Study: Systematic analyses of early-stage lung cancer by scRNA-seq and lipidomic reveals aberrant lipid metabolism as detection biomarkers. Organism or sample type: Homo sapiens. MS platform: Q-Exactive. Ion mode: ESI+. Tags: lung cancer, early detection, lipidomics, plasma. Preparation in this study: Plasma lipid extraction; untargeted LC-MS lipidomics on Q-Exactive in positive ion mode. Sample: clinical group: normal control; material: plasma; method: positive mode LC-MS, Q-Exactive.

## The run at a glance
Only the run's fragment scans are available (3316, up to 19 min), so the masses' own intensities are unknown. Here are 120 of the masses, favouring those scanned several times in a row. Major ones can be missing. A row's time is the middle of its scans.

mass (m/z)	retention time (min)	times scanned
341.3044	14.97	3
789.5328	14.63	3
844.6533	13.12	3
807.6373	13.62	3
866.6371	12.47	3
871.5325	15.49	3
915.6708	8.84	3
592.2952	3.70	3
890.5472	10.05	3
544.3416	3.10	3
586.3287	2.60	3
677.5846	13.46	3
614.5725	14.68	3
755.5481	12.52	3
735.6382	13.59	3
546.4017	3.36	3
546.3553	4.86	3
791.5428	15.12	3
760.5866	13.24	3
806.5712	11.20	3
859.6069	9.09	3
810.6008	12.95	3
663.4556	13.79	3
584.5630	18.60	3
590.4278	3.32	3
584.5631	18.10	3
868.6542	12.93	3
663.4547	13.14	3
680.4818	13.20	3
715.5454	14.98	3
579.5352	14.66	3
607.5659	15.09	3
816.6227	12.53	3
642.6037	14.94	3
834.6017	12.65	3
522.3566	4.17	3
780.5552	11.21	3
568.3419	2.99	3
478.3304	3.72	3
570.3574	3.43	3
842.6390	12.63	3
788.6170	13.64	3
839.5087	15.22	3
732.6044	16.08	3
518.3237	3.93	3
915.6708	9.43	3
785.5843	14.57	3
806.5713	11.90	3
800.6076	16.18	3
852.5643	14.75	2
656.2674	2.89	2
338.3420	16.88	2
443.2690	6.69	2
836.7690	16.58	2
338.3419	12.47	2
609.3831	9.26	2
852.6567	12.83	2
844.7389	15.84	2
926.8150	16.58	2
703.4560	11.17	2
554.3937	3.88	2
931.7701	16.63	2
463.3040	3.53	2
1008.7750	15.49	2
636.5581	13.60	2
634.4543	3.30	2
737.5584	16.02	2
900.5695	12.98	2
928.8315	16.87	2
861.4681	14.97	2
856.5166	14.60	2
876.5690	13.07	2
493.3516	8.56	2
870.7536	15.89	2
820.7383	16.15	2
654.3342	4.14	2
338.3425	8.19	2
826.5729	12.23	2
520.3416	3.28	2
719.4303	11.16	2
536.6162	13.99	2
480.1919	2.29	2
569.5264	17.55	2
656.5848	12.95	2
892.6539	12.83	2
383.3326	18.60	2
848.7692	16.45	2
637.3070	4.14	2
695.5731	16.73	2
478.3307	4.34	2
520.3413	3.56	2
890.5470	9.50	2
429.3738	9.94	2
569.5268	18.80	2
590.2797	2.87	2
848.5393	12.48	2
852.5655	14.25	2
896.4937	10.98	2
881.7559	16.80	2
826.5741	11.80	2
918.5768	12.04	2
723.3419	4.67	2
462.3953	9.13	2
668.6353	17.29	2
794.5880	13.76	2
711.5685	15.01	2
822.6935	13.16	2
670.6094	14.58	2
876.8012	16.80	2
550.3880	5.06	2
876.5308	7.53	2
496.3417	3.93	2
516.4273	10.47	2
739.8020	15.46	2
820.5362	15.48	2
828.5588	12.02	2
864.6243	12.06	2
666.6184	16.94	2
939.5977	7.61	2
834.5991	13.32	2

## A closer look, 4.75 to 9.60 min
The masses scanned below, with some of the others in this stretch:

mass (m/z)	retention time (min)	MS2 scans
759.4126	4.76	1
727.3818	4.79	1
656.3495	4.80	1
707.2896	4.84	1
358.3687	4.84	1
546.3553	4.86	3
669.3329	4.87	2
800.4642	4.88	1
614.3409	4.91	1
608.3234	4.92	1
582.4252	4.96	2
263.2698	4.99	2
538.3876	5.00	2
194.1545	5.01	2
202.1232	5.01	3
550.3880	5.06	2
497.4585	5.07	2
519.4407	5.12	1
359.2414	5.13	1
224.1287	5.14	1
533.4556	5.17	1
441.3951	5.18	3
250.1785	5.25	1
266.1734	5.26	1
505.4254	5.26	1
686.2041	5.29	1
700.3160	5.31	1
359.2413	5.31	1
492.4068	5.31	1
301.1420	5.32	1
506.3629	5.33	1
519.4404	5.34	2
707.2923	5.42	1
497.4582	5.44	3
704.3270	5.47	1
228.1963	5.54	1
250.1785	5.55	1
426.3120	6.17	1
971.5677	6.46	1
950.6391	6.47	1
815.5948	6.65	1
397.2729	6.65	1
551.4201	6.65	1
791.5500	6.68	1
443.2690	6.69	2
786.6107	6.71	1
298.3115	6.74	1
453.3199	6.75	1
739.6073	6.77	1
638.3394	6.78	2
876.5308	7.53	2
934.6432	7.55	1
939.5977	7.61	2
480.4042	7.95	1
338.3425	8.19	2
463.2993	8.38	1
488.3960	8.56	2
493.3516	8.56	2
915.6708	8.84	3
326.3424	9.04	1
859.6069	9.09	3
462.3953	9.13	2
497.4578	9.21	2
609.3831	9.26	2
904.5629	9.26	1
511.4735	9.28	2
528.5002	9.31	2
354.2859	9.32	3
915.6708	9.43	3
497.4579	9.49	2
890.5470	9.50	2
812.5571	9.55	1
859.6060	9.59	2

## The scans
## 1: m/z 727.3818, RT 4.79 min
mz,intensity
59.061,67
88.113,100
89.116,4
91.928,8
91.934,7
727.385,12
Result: Low-mass fragments fit 88.113 C5H14N+, 59.061 C2H7N2+.

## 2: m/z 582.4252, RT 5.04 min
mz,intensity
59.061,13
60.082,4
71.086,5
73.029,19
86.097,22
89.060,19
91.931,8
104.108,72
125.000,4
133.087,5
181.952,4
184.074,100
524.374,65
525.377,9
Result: Low-mass fragments fit 104.108 C5H14NO+, 89.060 C4H9O2+, 86.097 C5H12N+, 73.029 C3H5O2+, 71.086 C5H11+, 59.061 C2H7N2+. Often a marker: 104.108 (choline), 89.060 (polyethylene glycol unit); isomers are possible.

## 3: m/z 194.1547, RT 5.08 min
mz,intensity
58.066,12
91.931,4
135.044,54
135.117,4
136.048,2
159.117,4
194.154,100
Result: C12H20NO+; most likely C12H19NO as [M+H]+. No structure assigned.

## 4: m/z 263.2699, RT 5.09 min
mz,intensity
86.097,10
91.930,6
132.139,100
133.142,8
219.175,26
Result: Ion formula probably C14H35N2O2+.
Annotated peaks:
- 86.097 C5H12N+
- 132.139 C7H18NO+ (C7H17NO lost)

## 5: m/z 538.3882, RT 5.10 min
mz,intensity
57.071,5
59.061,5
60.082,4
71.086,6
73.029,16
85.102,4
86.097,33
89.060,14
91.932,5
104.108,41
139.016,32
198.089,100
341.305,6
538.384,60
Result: Ranked ion formulas (unconfirmed): C27H57NO7P+, score 0.65. The first would be C27H56NO7P as [M+H]+. Under C27H57NO7P+: assigned product ions: 341.305 C21H41O3+, 198.089 C6H17NO4P+, 139.016 C3H8O4P+, 104.108 C5H14NO+, 86.097 C5H12N+, 85.102 C6H13+, 73.029 C3H5O2+, 71.086 C5H11+, 60.082 C3H10N+, 57.071 C4H9+.

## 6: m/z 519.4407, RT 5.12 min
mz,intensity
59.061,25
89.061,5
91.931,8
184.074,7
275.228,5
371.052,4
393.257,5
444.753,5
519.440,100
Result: Composition C31H60NaO4+; not identified further. This ion alone may not settle the call.

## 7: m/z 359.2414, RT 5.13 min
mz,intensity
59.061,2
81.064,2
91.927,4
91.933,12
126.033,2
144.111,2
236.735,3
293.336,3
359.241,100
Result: Composition C17H36NaO6+; not identified further. This ion alone may not settle the call.

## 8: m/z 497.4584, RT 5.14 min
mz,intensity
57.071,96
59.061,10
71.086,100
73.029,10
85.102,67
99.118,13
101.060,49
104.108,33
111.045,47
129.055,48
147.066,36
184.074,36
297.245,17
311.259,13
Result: Low-mass fragments fit 104.108 C5H14NO+, 99.118 C7H15+, 85.102 C6H13+, 73.029 C3H5O2+, 71.086 C5H11+, 59.061 C2H7N2+, 57.071 C4H9+. Often a marker: 104.108 (choline); isomers are possible.

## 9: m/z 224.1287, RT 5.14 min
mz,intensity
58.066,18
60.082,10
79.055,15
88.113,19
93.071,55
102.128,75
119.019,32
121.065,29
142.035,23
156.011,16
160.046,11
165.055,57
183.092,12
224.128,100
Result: Composition C12H18NO3+; not identified further.
Annotated peaks:
- 58.066 C3H8N+ (C9H10O3 lost)
- 60.082 C3H10N+ (C9H8O3 lost)
- 79.055 C6H7+ (C6H11NO3 lost)
- 88.113 C5H14N+ (C7H4O3 lost)
- 93.071 C7H9+ (C5H9NO3 lost)
- 121.065 C8H9O+ (C4H9NO2 lost)
- 165.055 C9H9O3+ (C3H9N lost)
- 224.128 C12H18NO3+ (precursor)

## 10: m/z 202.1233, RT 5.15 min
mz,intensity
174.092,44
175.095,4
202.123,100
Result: [M+H]+ of C13H15NO; best candidate, uncertain: 6-ethoxy-2,4-dimethylquinoline, CCOc1ccc2nc(C)cc(C)c2c1. Class: Quinolines and derivatives.
Chance of each structure for C13H15NO [M+H]+:
- 6-ethoxy-2,4-dimethylquinoline, CCOc1ccc2nc(C)cc(C)c2c1 0.67
- other 0.33
Annotated peaks:
- 174.092 C11H12NO+ (C2H4 lost)
- 202.123 C13H16NO+ (precursor)

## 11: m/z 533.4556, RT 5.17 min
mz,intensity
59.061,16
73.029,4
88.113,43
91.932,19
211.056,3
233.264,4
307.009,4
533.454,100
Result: Composition C32H62NaO4+; not identified further. This ion alone may not settle the call.

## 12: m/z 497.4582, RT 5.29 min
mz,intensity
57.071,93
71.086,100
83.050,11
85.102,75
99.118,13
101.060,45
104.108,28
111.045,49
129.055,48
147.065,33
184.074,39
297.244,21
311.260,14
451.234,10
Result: Low-mass fragments fit 104.108 C5H14NO+, 99.118 C7H15+, 85.102 C6H13+, 71.086 C5H11+, 57.071 C4H9+. Often a marker: 104.108 (choline); isomers are possible.

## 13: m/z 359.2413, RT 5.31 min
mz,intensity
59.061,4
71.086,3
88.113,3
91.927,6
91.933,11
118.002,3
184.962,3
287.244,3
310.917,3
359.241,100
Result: Composition C17H36NaO6+; not identified further. This ion alone may not settle the call.

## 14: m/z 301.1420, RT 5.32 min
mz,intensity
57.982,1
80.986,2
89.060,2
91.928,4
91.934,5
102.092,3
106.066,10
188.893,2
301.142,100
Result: Low-mass fragments fit 106.066 C7H8N+, 89.060 C4H9O2+. Often a marker: 89.060 (polyethylene glycol unit); isomers are possible.

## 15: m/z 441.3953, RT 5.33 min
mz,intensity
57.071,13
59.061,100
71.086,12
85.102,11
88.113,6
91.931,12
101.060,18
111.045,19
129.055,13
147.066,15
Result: C27H53O4+; most likely C27H52O4 as [M+H]+. No structure assigned. Much of the strong signal is not assigned to this ion.

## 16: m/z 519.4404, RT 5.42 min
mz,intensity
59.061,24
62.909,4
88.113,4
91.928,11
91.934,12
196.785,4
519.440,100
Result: Ion formula probably C31H60NaO4+. This ion alone may not settle the call.

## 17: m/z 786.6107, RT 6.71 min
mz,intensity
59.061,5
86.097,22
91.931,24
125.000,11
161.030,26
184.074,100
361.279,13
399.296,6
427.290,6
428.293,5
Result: Low-mass fragments fit 86.097 C5H12N+, 59.061 C2H7N2+.

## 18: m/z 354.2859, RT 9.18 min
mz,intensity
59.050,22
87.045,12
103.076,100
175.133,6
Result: C17H40NO6+; most likely C17H36O6 as [M+NH4]+. No structure assigned. Class: Organooxygen compounds.
Chance of each structure for C17H36O6 [M+NH4]+:
- CCCCOCCOCCOCOCCOCCOCCCC 0.42
- other 0.58
Annotated peaks:
- 59.050 C3H7O+
- 87.045 C4H7O2+
- 103.076 C5H11O2+
- 175.133 C9H19O3+

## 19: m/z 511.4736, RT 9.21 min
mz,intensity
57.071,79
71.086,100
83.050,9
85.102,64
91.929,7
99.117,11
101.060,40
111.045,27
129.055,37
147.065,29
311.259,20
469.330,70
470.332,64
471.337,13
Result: Composition C32H63O4+; not identified further. Class: Fatty Acyls.
Annotated peaks:
- 57.071 C4H9+
- 71.086 C5H11+
- 83.050 C5H7O+
- 85.102 C6H13+
- 99.117 C7H15+
- 101.060 C5H9O2+
- 111.045 C6H7O2+
- 129.055 C6H9O3+
- 147.065 C6H11O4+
- 311.259 C19H35O3+

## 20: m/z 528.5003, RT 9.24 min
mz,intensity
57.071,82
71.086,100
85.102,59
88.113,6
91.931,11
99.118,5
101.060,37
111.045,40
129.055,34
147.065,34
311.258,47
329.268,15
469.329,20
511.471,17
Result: C32H66NO4+; most likely C32H62O4 as [M+NH4]+. No structure assigned. Class: Fatty Acyls.
Chance of each structure for C32H62O4 [M+NH4]+:
- bis(11-methyldodecyl) hexanedioate, CC(C)CCCCCCCCCCOC(=O)CCCCC(=O)OCCCCCCCCCCC(C)C 0.23
- ditridecyl hexanedioate, CCCCCCCCCCCCCOC(=O)CCCCC(=O)OCCCCCCCCCCCCC 0.06
- bis(3-butylnonyl) hexanedioate, CCCCCCC(CCCC)CCOC(=O)CCCCC(=O)OCCC(CCCC)CCCCCC 0.05
- other 0.66
Annotated peaks:
- 57.071 C4H9+
- 71.086 C5H11+
- 85.102 C6H13+
- 99.118 C7H15+
- 101.060 C5H9O2+
- 111.045 C6H7O2+
- 129.055 C6H9O3+
- 147.065 C6H11O4+

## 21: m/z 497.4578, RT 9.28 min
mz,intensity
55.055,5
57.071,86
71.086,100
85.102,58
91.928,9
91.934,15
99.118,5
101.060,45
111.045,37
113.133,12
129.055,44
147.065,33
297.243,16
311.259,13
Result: Composition C31H61O4+; not identified further. Class: Fatty Acyls.
Annotated peaks:
- 55.055 C4H7+
- 57.071 C4H9+
- 71.086 C5H11+
- 85.102 C6H13+
- 99.118 C7H15+
- 101.060 C5H9O2+
- 111.045 C6H7O2+
- 113.133 C8H17+
- 129.055 C6H9O3+
- 147.065 C6H11O4+
- 297.243 C18H33O3+
- 311.259 C19H35O3+ (C12H26O lost)

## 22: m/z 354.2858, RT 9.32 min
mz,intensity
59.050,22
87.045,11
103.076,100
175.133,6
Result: C17H40NO6+; most likely C17H36O6 as [M+NH4]+. No structure assigned. Class: Organooxygen compounds.
Chance of each structure for C17H36O6 [M+NH4]+:
- CCCCOCCOCCOCOCCOCCOCCCC 0.42
- other 0.58
Annotated peaks:
- 59.050 C3H7O+
- 87.045 C4H7O2+
- 103.076 C5H11O2+
- 175.133 C9H19O3+

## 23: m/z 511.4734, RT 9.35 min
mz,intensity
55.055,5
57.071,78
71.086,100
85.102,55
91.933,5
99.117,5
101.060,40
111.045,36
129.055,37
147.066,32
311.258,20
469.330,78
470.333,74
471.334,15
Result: Composition C32H63O4+; not identified further. Class: Fatty Acyls.
Annotated peaks:
- 55.055 C4H7+
- 57.071 C4H9+
- 71.086 C5H11+
- 85.102 C6H13+
- 99.117 C7H15+
- 101.060 C5H9O2+
- 111.045 C6H7O2+
- 129.055 C6H9O3+
- 147.066 C6H11O4+
- 311.258 C19H35O3+

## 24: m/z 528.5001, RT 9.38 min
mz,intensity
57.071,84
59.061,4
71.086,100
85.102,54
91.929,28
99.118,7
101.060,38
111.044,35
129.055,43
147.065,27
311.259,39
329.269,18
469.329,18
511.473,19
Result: C32H66NO4+; most likely C32H62O4 as [M+NH4]+. No structure assigned. Class: Fatty Acyls.
Chance of each structure for C32H62O4 [M+NH4]+:
- bis(11-methyldodecyl) hexanedioate, CC(C)CCCCCCCCCCOC(=O)CCCCC(=O)OCCCCCCCCCCC(C)C 0.23
- ditridecyl hexanedioate, CCCCCCCCCCCCCOC(=O)CCCCC(=O)OCCCCCCCCCCCCC 0.06
- bis(3-butylnonyl) hexanedioate, CCCCCCC(CCCC)CCOC(=O)CCCCC(=O)OCCC(CCCC)CCCCCC 0.05
- other 0.66
Annotated peaks:
- 57.071 C4H9+
- 71.086 C5H11+
- 85.102 C6H13+
- 99.118 C7H15+
- 101.060 C5H9O2+
- 111.044 C6H7O2+
- 129.055 C6H9O3+
- 147.065 C6H11O4+
- 329.269 C19H37O4+ (C13H29N lost)
- 511.473 C32H63O4+ (NH3 lost)

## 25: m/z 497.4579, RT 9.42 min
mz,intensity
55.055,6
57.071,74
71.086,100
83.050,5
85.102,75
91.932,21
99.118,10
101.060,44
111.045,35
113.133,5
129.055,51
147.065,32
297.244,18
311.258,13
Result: Composition C31H61O4+; not identified further. Class: Fatty Acyls.
Annotated peaks:
- 55.055 C4H7+
- 57.071 C4H9+
- 71.086 C5H11+
- 83.050 C5H7O+
- 85.102 C6H13+
- 99.118 C7H15+
- 101.060 C5H9O2+
- 111.045 C6H7O2+
- 113.133 C8H17+
- 129.055 C6H9O3+
- 147.065 C6H11O4+
- 297.244 C18H33O3+
- 311.258 C19H35O3+ (C12H26O lost)

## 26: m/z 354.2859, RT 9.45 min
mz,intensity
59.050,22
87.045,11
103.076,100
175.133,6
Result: C17H40NO6+; most likely C17H36O6 as [M+NH4]+. No structure assigned. Class: Organooxygen compounds.
Chance of each structure for C17H36O6 [M+NH4]+:
- CCCCOCCOCCOCOCCOCCOCCCC 0.42
- other 0.58
Annotated peaks:
- 59.050 C3H7O+
- 87.045 C4H7O2+
- 103.076 C5H11O2+
- 175.133 C9H19O3+

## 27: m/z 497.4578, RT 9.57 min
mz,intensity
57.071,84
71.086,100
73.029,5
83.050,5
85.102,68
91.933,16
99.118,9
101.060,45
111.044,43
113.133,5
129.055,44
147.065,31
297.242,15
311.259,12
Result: Composition C31H61O4+; not identified further. Class: Fatty Acyls.
Annotated peaks:
- 57.071 C4H9+
- 71.086 C5H11+
- 73.029 C3H5O2+
- 83.050 C5H7O+
- 85.102 C6H13+
- 99.118 C7H15+
- 101.060 C5H9O2+
- 111.044 C6H7O2+
- 113.133 C8H17+
- 129.055 C6H9O3+
- 147.065 C6H11O4+
- 297.242 C18H33O3+
- 311.259 C19H35O3+ (C12H26O lost)

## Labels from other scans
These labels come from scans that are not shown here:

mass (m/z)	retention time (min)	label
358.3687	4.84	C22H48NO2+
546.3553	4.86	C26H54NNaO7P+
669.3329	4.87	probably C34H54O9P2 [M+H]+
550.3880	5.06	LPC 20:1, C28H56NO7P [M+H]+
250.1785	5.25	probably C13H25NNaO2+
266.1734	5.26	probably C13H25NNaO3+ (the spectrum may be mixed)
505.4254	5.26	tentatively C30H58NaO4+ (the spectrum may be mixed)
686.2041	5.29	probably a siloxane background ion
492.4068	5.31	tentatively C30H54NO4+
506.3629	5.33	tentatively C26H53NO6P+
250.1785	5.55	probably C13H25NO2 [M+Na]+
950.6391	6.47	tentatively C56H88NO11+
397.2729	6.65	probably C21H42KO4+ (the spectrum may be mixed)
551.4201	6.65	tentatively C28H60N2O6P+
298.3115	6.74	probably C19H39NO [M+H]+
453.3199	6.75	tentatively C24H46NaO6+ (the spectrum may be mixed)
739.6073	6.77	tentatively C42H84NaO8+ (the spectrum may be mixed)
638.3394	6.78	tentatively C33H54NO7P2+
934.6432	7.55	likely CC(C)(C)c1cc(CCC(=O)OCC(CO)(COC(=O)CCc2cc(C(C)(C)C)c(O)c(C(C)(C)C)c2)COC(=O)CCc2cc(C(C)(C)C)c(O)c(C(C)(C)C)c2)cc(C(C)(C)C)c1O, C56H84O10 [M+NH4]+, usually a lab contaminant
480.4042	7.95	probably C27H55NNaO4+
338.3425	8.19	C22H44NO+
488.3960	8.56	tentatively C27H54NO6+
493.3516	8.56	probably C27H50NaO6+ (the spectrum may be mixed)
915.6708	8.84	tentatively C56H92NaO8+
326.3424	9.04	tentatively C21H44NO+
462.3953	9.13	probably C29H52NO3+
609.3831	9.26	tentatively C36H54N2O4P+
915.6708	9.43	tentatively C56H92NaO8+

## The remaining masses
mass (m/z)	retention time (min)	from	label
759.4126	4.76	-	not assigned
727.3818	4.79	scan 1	not assigned
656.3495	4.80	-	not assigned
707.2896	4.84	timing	probably [M+K]+ of the molecule that gives 669.3329 (C34H54O9P2)
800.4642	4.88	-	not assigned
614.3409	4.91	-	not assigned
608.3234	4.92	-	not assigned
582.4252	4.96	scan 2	not assigned
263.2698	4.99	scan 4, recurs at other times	tentatively C14H35N2O2+ (perhaps background, or a peak's tail)
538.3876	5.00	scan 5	not assigned
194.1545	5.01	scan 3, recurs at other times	probably C12H19NO [M+H]+ (perhaps background, or a peak's tail)
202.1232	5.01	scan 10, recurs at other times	tentatively 6-ethoxy-2,4-dimethylquinoline, C13H15NO [M+H]+ (perhaps background, or a peak's tail)
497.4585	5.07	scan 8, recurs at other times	not assigned (perhaps background, or a peak's tail)
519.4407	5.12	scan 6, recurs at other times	probably C31H60NaO4+ (perhaps background, or a peak's tail)
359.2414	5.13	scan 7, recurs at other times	probably C17H36NaO6+ (perhaps background, or a peak's tail)
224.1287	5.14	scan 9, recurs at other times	C12H18NO3+ (perhaps background, or a peak's tail)
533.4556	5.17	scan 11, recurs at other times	probably C32H62NaO4+ (perhaps background, or a peak's tail)
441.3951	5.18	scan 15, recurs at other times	probably C27H52O4 [M+H]+ (the spectrum may be mixed) (perhaps background, or a peak's tail)
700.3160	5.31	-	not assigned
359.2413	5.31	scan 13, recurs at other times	probably C17H36NaO6+ (perhaps background, or a peak's tail)
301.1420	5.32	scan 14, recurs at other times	not assigned (perhaps background, or a peak's tail)
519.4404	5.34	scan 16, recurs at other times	tentatively C31H60NaO4+ (perhaps background, or a peak's tail)
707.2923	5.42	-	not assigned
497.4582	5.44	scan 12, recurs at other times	not assigned (perhaps background, or a peak's tail)
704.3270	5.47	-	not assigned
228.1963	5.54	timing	probably [M+H]+ of the molecule that gives 250.1785 (C13H25NO2)
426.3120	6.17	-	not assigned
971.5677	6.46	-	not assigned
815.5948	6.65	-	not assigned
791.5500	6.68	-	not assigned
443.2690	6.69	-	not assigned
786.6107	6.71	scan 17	not assigned
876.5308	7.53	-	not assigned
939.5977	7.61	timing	probably [M+Na]+ of the molecule that gives 934.6432 (C56H84O10), usually a lab contaminant
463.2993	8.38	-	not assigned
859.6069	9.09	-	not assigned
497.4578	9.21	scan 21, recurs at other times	C31H61O4+ (perhaps background, or a peak's tail)
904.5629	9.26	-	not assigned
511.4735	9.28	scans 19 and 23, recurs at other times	C32H63O4+ (perhaps background, or a peak's tail)
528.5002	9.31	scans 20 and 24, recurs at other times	probably C32H62O4 [M+NH4]+ (perhaps background, or a peak's tail)
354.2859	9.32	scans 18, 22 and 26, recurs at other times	probably C17H36O6 [M+NH4]+ (perhaps background, or a peak's tail)
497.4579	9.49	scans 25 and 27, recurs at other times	C31H61O4+ (perhaps background, or a peak's tail)
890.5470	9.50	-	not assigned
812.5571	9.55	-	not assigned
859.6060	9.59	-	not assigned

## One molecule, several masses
- At 4.87 min, 2 masses probably come from one molecule, C34H54O9P2: 669.3329 [M+H]+ and 707.2896 [M+K]+.
- At 5.55 min, 2 masses probably come from one molecule, C13H25NO2: 250.1785 [M+Na]+ and 228.1963 [M+H]+.
- At 7.55 min, 2 masses probably come from one molecule, likely CC(C)(C)c1cc(CCC(=O)OCC(CO)(COC(=O)CCc2cc(C(C)(C)C)c(O)c(C(C)(C)C)c2)COC(=O)CCc2cc(C(C)(C)C)c(O)c(C(C)(C)C)c2)cc(C(C)(C)C)c1O (C56H84O10), usually a lab contaminant: 934.6432 [M+NH4]+ and 939.5977 [M+Na]+.